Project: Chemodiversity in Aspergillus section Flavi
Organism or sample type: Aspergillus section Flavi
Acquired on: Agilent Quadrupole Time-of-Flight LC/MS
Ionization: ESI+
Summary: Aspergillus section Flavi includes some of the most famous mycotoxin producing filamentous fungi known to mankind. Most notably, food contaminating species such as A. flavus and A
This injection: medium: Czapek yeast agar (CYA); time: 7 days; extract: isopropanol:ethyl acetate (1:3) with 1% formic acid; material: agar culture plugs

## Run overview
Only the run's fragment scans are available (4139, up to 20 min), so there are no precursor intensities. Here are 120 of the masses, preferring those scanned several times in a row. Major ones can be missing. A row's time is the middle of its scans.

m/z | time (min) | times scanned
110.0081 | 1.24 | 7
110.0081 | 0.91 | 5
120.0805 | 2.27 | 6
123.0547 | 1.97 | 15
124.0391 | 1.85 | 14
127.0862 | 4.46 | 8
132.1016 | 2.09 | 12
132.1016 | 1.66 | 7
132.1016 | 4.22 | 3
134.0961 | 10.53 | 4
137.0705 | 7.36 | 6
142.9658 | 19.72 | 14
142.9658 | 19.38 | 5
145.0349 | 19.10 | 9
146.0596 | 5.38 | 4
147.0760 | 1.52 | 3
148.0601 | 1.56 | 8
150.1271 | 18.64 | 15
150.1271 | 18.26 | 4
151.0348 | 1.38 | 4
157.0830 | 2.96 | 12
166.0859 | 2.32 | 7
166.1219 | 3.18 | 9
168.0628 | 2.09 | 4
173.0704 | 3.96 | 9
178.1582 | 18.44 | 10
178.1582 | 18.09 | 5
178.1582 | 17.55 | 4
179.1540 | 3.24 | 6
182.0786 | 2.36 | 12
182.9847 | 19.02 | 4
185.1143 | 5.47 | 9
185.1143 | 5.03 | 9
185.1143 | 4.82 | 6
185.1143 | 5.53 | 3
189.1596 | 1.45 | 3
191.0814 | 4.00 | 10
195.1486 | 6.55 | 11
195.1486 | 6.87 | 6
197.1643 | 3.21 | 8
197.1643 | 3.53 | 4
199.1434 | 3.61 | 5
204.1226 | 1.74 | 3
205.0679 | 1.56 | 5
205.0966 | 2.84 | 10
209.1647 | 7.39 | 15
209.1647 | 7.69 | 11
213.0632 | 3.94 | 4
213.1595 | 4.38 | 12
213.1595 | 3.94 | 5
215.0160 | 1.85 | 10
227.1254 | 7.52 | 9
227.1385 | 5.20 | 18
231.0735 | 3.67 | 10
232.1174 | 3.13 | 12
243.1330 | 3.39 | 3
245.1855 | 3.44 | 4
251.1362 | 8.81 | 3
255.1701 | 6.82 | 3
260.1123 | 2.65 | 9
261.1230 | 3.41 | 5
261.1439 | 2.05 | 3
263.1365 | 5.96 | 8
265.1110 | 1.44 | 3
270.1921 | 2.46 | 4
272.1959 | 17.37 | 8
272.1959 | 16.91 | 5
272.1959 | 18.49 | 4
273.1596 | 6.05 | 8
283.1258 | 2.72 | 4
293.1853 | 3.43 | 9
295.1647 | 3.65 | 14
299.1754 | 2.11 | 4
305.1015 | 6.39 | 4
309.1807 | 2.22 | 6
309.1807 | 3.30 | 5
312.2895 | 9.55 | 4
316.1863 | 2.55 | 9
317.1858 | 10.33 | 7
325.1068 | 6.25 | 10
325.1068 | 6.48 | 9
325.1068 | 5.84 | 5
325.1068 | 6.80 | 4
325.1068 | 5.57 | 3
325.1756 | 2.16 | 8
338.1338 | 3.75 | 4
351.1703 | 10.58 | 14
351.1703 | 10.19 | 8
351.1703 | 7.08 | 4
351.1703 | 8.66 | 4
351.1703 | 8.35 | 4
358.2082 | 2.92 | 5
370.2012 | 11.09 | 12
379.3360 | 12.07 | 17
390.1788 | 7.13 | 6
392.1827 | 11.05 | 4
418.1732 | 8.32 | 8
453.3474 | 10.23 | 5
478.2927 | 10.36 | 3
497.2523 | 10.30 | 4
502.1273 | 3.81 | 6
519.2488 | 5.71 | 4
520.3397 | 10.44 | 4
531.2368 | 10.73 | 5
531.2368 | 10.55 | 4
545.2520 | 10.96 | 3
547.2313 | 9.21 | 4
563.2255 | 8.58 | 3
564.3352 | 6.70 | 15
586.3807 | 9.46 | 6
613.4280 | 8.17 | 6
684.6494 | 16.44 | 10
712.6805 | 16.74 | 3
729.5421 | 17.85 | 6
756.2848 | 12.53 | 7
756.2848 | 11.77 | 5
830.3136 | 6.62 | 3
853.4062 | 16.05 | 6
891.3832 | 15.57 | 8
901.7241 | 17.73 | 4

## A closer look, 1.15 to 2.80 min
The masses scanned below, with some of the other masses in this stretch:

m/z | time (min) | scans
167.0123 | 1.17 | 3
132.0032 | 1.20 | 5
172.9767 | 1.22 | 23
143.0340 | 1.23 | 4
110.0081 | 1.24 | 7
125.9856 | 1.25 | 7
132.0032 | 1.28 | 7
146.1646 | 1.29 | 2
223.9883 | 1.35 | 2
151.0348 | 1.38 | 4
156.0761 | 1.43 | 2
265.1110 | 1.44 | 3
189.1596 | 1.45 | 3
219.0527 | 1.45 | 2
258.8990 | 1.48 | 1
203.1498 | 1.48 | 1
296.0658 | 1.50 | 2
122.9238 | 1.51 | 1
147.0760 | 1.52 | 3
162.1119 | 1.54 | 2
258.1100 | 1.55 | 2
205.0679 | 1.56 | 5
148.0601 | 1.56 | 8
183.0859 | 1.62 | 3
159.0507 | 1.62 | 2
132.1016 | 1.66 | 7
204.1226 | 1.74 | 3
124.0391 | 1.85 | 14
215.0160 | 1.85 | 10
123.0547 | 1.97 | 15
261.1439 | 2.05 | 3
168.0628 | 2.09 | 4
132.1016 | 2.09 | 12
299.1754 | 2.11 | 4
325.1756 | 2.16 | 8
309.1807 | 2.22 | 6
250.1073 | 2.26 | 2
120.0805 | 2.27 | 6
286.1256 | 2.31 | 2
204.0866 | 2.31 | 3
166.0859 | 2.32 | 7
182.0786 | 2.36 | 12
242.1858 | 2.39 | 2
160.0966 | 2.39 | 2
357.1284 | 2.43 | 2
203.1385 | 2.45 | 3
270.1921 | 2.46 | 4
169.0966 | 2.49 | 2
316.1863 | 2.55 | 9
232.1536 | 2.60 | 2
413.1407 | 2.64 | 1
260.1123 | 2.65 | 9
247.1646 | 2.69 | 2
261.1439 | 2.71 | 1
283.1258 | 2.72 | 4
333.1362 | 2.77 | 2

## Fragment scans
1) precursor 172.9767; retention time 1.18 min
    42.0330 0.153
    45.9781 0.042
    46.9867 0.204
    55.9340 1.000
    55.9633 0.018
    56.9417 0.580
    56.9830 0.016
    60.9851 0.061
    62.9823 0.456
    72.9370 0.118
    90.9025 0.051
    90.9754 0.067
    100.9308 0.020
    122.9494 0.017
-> Reads as inorganic or metal-containing ion.

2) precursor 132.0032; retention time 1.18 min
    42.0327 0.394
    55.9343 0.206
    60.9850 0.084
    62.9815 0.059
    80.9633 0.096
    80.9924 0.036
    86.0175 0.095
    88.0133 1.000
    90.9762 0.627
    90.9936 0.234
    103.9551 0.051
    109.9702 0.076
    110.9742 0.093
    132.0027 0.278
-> Reads as inorganic or metal-containing ion. This scan alone may not settle the call.

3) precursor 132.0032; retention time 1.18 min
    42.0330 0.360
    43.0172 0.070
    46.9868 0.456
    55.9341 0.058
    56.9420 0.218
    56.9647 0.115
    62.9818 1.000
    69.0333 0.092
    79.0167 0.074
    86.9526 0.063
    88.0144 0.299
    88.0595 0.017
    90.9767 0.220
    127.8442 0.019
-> Reads as inorganic or metal-containing ion.

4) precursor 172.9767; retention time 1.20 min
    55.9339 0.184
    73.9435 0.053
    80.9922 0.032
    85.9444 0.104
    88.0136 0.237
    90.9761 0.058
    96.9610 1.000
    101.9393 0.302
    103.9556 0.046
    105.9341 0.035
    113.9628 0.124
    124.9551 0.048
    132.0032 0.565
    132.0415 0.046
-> Reads as inorganic or metal-containing ion.

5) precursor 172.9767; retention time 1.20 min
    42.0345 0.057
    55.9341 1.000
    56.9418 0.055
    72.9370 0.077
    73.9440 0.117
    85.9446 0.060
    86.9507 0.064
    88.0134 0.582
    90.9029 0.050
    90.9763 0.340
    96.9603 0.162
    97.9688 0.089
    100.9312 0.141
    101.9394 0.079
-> Reads as inorganic or metal-containing ion.

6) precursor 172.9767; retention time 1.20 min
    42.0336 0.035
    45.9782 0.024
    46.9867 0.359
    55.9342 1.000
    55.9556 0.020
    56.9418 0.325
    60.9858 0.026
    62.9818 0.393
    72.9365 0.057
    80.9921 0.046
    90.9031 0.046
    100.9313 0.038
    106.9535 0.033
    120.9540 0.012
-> Reads as inorganic or metal-containing ion.

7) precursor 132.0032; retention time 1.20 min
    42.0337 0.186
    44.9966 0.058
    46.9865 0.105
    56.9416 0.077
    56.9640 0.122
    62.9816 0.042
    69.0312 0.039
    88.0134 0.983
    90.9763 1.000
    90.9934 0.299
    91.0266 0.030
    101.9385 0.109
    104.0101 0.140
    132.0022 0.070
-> Reads as inorganic or metal-containing ion. This scan alone may not settle the call.

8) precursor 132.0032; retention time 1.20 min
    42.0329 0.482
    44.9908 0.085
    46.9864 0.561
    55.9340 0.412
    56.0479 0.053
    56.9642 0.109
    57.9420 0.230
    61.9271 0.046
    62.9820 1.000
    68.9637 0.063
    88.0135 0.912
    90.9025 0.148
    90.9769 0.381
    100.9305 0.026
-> Reads as inorganic or metal-containing ion.

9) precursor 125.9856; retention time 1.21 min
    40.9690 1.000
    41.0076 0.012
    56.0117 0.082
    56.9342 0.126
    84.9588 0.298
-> Reads as inorganic or metal-containing ion. This scan alone may not settle the call.

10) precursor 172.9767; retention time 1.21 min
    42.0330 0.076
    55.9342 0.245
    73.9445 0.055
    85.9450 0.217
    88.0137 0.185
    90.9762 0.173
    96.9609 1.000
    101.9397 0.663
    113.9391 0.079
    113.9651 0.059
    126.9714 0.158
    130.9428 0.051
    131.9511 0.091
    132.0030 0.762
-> Reads as inorganic or metal-containing ion.

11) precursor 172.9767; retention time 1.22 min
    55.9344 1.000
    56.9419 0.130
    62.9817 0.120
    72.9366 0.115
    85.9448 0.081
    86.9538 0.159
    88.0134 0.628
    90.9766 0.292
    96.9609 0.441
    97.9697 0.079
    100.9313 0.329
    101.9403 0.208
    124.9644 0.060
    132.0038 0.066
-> Reads as inorganic or metal-containing ion.

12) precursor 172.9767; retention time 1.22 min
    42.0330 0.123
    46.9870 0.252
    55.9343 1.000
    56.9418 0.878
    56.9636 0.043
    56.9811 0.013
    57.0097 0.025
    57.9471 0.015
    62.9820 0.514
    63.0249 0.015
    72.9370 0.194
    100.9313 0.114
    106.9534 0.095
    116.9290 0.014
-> Reads as inorganic or metal-containing ion.

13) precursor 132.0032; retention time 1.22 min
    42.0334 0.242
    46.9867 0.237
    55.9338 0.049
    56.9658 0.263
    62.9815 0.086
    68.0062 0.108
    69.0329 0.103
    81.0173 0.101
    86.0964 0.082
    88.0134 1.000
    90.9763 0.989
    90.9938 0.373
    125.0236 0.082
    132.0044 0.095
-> Reads as inorganic or metal-containing ion. This scan alone may not settle the call.

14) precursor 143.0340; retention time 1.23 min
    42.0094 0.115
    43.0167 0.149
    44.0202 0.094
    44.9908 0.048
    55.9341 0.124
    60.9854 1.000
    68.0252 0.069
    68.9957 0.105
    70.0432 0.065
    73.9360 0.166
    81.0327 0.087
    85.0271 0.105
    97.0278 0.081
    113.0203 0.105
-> Tentative composition C6H7O4+. Some main peaks are unassigned, so the spectrum may be mixed.

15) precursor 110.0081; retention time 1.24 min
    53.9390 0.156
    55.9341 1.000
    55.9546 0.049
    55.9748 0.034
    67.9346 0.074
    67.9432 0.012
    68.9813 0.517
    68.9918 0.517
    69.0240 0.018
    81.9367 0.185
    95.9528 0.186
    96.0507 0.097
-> Reads as inorganic or metal-containing ion.

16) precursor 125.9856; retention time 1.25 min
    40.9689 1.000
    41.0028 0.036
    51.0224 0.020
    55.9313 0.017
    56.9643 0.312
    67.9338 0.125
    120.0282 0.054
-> Reads as inorganic or metal-containing ion.

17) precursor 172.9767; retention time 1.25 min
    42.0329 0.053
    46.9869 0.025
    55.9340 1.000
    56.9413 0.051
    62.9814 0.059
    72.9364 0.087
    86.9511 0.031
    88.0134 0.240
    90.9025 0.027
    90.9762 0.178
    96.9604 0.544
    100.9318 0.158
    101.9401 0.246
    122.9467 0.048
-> Reads as inorganic or metal-containing ion.

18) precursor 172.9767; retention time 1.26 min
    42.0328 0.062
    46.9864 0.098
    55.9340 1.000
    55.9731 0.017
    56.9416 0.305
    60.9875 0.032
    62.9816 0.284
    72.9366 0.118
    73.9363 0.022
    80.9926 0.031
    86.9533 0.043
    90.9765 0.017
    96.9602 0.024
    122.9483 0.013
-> Reads as inorganic or metal-containing ion.

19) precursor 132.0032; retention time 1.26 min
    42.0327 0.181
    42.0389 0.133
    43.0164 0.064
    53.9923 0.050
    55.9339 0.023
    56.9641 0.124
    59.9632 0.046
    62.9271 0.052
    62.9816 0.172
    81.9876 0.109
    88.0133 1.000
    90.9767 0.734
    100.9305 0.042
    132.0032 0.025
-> Reads as inorganic or metal-containing ion. This scan alone may not settle the call.

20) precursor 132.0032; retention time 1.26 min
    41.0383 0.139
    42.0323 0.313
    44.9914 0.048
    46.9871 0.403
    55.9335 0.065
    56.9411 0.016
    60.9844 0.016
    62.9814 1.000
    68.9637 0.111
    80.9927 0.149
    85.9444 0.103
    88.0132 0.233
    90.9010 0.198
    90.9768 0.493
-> Reads as inorganic or metal-containing ion.

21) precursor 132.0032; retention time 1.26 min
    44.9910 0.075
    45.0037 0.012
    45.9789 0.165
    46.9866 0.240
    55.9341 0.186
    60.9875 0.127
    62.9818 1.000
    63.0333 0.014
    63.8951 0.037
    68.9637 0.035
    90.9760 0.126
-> Reads as inorganic or metal-containing ion.

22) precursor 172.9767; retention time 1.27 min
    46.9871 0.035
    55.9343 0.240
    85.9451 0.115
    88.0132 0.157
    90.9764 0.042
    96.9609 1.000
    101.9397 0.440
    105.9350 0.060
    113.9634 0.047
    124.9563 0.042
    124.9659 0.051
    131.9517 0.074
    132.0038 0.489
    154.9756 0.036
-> Reads as inorganic or metal-containing ion.

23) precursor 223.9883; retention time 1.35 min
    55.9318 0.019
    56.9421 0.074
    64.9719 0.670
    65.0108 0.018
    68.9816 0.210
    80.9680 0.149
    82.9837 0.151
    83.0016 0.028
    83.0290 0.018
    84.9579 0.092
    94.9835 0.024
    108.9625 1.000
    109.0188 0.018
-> Reads as inorganic or metal-containing ion.

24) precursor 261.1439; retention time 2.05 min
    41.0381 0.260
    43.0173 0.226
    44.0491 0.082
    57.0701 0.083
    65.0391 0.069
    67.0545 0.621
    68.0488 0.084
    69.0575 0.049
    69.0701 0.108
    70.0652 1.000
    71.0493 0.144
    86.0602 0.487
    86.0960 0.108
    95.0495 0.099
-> Tentatively CC(=CC(=O)N(O)CCCC(N)C(=O)O)CCO (C11H20N2O5, [M+H]+). Class: Carboxylic acids and derivatives.
Possible structures for C11H20N2O5 [M+H]+ (probability):
  CC(=CC(=O)N(O)CCCC(N)C(=O)O)CCO, p=0.67
  none of these, p=0.33
Peak assignments:
  41.0381 = C3H5+
  43.0173 = C2H3O+
  44.0491 = C2H6N+
  57.0701 = C4H9+
  65.0391 = C5H5+
  67.0545 = C5H7+
  68.0488 = C4H6N+
  69.0701 = C5H9+
  70.0652 = C4H8N+
  71.0493 = C4H7O+
  86.0602 = C4H8NO+
  86.0960 = C5H12N+
  95.0495 = C6H7O+

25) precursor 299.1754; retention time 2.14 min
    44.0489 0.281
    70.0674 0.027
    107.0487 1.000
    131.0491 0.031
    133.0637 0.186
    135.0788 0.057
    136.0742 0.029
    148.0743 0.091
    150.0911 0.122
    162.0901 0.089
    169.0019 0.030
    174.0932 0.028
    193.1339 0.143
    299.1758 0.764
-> Tentative composition C18H23N2O2+.
Peak assignments:
  44.0489 = C2H6N+
  107.0487 = C7H7O+
  133.0637 = C9H9O+
  150.0911 = C9H12NO+
  162.0901 = C10H12NO+
  193.1339 = C11H17N2O+
  299.1758 = C18H23N2O2+ precursor

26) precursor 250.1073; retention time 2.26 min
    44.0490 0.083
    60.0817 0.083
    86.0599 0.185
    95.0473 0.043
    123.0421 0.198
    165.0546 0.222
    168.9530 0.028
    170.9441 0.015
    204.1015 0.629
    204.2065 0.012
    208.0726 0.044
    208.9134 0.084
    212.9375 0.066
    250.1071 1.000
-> Tentatively 3-(4-hydroxyphenyl)-2-(2-oxopyrrolidin-1-yl)propanoic acid, O=C(O)C(Cc1ccc(O)cc1)N1CCCC1=O (C13H15NO4, [M+H]+). Class: Carboxylic acids and derivatives.
Possible structures for C13H15NO4 [M+H]+ (probability):
  3-(4-hydroxyphenyl)-2-(2-oxopyrrolidin-1-yl)propanoic acid, O=C(O)C(Cc1ccc(O)cc1)N1CCCC1=O, p=0.56
  none of these, p=0.44
Peak assignments:
  44.0490 = C2H6N+
  86.0599 = C4H8NO+
  165.0546 = C9H9O3+ (C4H7NO lost)
  204.1015 = C12H14NO2+ (CH2O2 lost)
  250.1071 = C13H16NO4+ precursor

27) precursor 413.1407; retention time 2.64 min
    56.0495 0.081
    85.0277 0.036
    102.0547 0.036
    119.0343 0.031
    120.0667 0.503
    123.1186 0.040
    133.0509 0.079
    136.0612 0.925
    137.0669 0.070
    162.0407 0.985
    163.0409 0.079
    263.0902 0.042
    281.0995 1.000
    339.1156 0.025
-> Tentative: N6-Threonylcarbamoyladenosine (C15H20N6O8, [M+H]+), CC(O)C(NC(=O)Nc1ncnc2c1ncn2C1OC(CO)C(O)C1O)C(=O)O, or a close isomer. (Purine nucleosides).
Peak assignments:
  85.0277 = C4H5O2+
  102.0547 = C4H8NO2+
  136.0612 = C5H6N5+
  162.0407 = C6H4N5O+
  281.0995 = C10H13N6O4+

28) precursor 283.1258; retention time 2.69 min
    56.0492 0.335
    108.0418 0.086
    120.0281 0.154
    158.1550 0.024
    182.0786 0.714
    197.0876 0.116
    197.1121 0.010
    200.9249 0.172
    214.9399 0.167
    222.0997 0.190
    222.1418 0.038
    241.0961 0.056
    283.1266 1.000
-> Tentative composition C11H20N2NaO5+.
Peak assignments:
  56.0492 = C3H6N+
  108.0418 = C4H7NNaO+
  120.0281 = C3H6NO4+
  182.0786 = C7H13NNaO3+
  283.1266 = C11H20N2NaO5+ precursor

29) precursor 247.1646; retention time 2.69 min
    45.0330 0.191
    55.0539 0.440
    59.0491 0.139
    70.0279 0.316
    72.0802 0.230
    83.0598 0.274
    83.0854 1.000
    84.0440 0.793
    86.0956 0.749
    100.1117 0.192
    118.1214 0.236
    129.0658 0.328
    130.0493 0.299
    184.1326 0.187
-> The ion is C11H23N2O4+. Class: Carboxylic acids and derivatives.
Peak assignments:
  45.0330 = C2H5O+
  55.0539 = C4H7+
  59.0491 = C3H7O+
  70.0279 = C3H4NO+
  72.0802 = C4H10N+
  83.0598 = C4H7N2+
  83.0854 = C6H11+
  84.0440 = C4H6NO+
  86.0956 = C5H12N+
  100.1117 = C6H14N+
  118.1214 = C6H16NO+
  129.0658 = C5H9N2O2+
  130.0493 = C5H8NO3+
  184.1326 = C10H18NO2+ (CH5NO2 lost)

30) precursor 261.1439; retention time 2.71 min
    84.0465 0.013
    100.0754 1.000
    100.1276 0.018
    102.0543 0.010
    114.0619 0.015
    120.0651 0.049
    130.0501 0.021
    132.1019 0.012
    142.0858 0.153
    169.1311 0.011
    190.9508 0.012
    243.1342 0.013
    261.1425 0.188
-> Likely formula C11H20N2O5 ([M+H]+, ion C11H21N2O5+).
Possible structures for C11H20N2O5 [M+H]+ (probability):
  CC(=O)NCCCCC(=O)NC(C(=O)O)C(C)O (in silico), p=0.21
  none of these, p=0.79
Peak assignments:
  100.0754 = C5H10NO+
  120.0651 = C4H10NO3+
  142.0858 = C7H12NO2+
  261.1425 = C11H21N2O5+ precursor

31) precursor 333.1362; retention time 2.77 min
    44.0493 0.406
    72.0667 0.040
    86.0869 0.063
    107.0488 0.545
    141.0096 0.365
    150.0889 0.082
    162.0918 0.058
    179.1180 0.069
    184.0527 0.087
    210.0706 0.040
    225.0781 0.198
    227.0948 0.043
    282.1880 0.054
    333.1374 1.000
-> Likely formula C18H21ClN2O2 ([M+H]+, ion C18H22ClN2O2+). This scan alone may not settle the call.
Peak assignments:
  44.0493 = C2H6N+
  107.0488 = C7H7O+
  141.0096 = C7H6ClO+
  162.0918 = C10H12NO+
  179.1180 = C10H15N2O+
  184.0527 = C9H11ClNO+
  225.0781 = C11H14ClN2O+
  227.0948 = C11H16ClN2O+
  333.1374 = C18H22ClN2O2+ precursor

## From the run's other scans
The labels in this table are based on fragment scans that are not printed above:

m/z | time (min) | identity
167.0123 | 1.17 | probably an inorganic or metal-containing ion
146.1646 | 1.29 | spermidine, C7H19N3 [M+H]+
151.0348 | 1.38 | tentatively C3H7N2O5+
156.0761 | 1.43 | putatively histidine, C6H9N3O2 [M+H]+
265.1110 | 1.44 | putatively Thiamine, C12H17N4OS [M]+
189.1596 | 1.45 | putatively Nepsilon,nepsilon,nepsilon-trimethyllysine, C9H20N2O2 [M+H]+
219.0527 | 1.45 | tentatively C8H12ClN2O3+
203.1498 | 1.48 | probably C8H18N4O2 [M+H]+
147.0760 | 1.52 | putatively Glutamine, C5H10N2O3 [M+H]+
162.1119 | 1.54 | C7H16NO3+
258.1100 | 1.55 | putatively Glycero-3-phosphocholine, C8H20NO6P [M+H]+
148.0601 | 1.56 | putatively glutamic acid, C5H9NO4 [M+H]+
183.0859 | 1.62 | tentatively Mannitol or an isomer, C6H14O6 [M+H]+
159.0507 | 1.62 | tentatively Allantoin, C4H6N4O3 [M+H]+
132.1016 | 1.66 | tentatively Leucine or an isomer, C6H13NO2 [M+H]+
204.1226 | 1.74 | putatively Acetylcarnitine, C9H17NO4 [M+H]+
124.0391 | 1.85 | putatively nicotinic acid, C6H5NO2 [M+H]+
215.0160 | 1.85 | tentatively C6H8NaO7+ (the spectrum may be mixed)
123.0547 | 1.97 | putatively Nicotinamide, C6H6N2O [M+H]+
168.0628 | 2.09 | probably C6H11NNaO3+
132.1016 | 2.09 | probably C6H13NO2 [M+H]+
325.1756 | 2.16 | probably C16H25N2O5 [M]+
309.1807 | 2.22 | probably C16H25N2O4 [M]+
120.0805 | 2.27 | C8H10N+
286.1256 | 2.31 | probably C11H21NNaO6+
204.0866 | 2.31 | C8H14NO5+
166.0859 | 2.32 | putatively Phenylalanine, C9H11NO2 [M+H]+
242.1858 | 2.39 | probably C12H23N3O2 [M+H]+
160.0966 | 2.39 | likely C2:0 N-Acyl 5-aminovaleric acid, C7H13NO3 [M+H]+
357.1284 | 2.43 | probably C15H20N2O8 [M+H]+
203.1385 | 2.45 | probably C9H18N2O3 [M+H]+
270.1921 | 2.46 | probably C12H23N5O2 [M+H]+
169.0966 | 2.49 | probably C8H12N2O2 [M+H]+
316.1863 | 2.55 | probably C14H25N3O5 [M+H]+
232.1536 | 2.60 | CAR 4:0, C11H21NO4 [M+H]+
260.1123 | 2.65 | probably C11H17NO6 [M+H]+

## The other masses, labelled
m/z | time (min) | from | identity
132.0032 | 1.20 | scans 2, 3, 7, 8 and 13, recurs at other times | probably an inorganic or metal-containing ion (perhaps background, or a peak's tail)
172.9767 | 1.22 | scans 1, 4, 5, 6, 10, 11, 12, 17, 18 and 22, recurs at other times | probably an inorganic or metal-containing ion (perhaps background, or a peak's tail)
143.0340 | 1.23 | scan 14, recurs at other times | tentatively C6H7O4+ (the spectrum may be mixed) (perhaps background, or a peak's tail)
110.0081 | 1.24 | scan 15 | probably an inorganic or metal-containing ion
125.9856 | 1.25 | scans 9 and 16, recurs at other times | probably an inorganic or metal-containing ion (perhaps background, or a peak's tail)
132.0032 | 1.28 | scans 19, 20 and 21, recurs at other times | probably an inorganic or metal-containing ion (perhaps background, or a peak's tail)
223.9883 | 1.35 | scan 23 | probably an inorganic or metal-containing ion
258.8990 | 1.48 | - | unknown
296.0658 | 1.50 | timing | probably [M+K]+ of the molecule that gives 258.1100 (putatively Glycero-3-phosphocholine)
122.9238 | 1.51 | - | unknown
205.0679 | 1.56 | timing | probably [M+Na]+ of the molecule that gives 183.0859 (tentatively Mannitol or an isomer)
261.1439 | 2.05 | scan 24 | tentatively CC(=CC(=O)N(O)CCCC(N)C(=O)O)CCO, C11H20N2O5 [M+H]+
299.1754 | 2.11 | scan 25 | tentatively C18H23N2O2+
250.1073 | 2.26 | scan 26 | tentatively 3-(4-hydroxyphenyl)-2-(2-oxopyrrolidin-1-yl)propanoic acid, C13H15NO4 [M+H]+
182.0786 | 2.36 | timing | probably [M+Na]+ of the molecule that gives 160.0966 (likely C2:0 N-Acyl 5-aminovaleric acid)
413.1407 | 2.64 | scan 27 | tentatively N6-Threonylcarbamoyladenosine or an isomer, C15H20N6O8 [M+H]+
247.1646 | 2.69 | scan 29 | C11H23N2O4+
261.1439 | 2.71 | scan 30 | probably C11H20N2O5 [M+H]+
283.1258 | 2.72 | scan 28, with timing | probably [M+Na]+ of the molecule that gives 261.1439 (C11H20N2O5)
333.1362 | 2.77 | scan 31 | probably C18H21ClN2O2 [M+H]+

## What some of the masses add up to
- At 1.55 min, 2 masses probably come from one molecule, putatively Glycero-3-phosphocholine (C8H20NO6P): 258.1100 [M+H]+ and 296.0658 [M+K]+.
- At 1.62 min, 2 masses probably come from one molecule, tentatively Mannitol or an isomer (C6H14O6): 183.0859 [M+H]+ and 205.0679 [M+Na]+.
- At 2.39 min, 2 masses probably come from one molecule, likely C2:0 N-Acyl 5-aminovaleric acid (C7H13NO3): 160.0966 [M+H]+ and 182.0786 [M+Na]+.
- At 2.71 min, 2 masses probably come from one molecule, C11H20N2O5: 261.1439 [M+H]+ and 283.1258 [M+Na]+.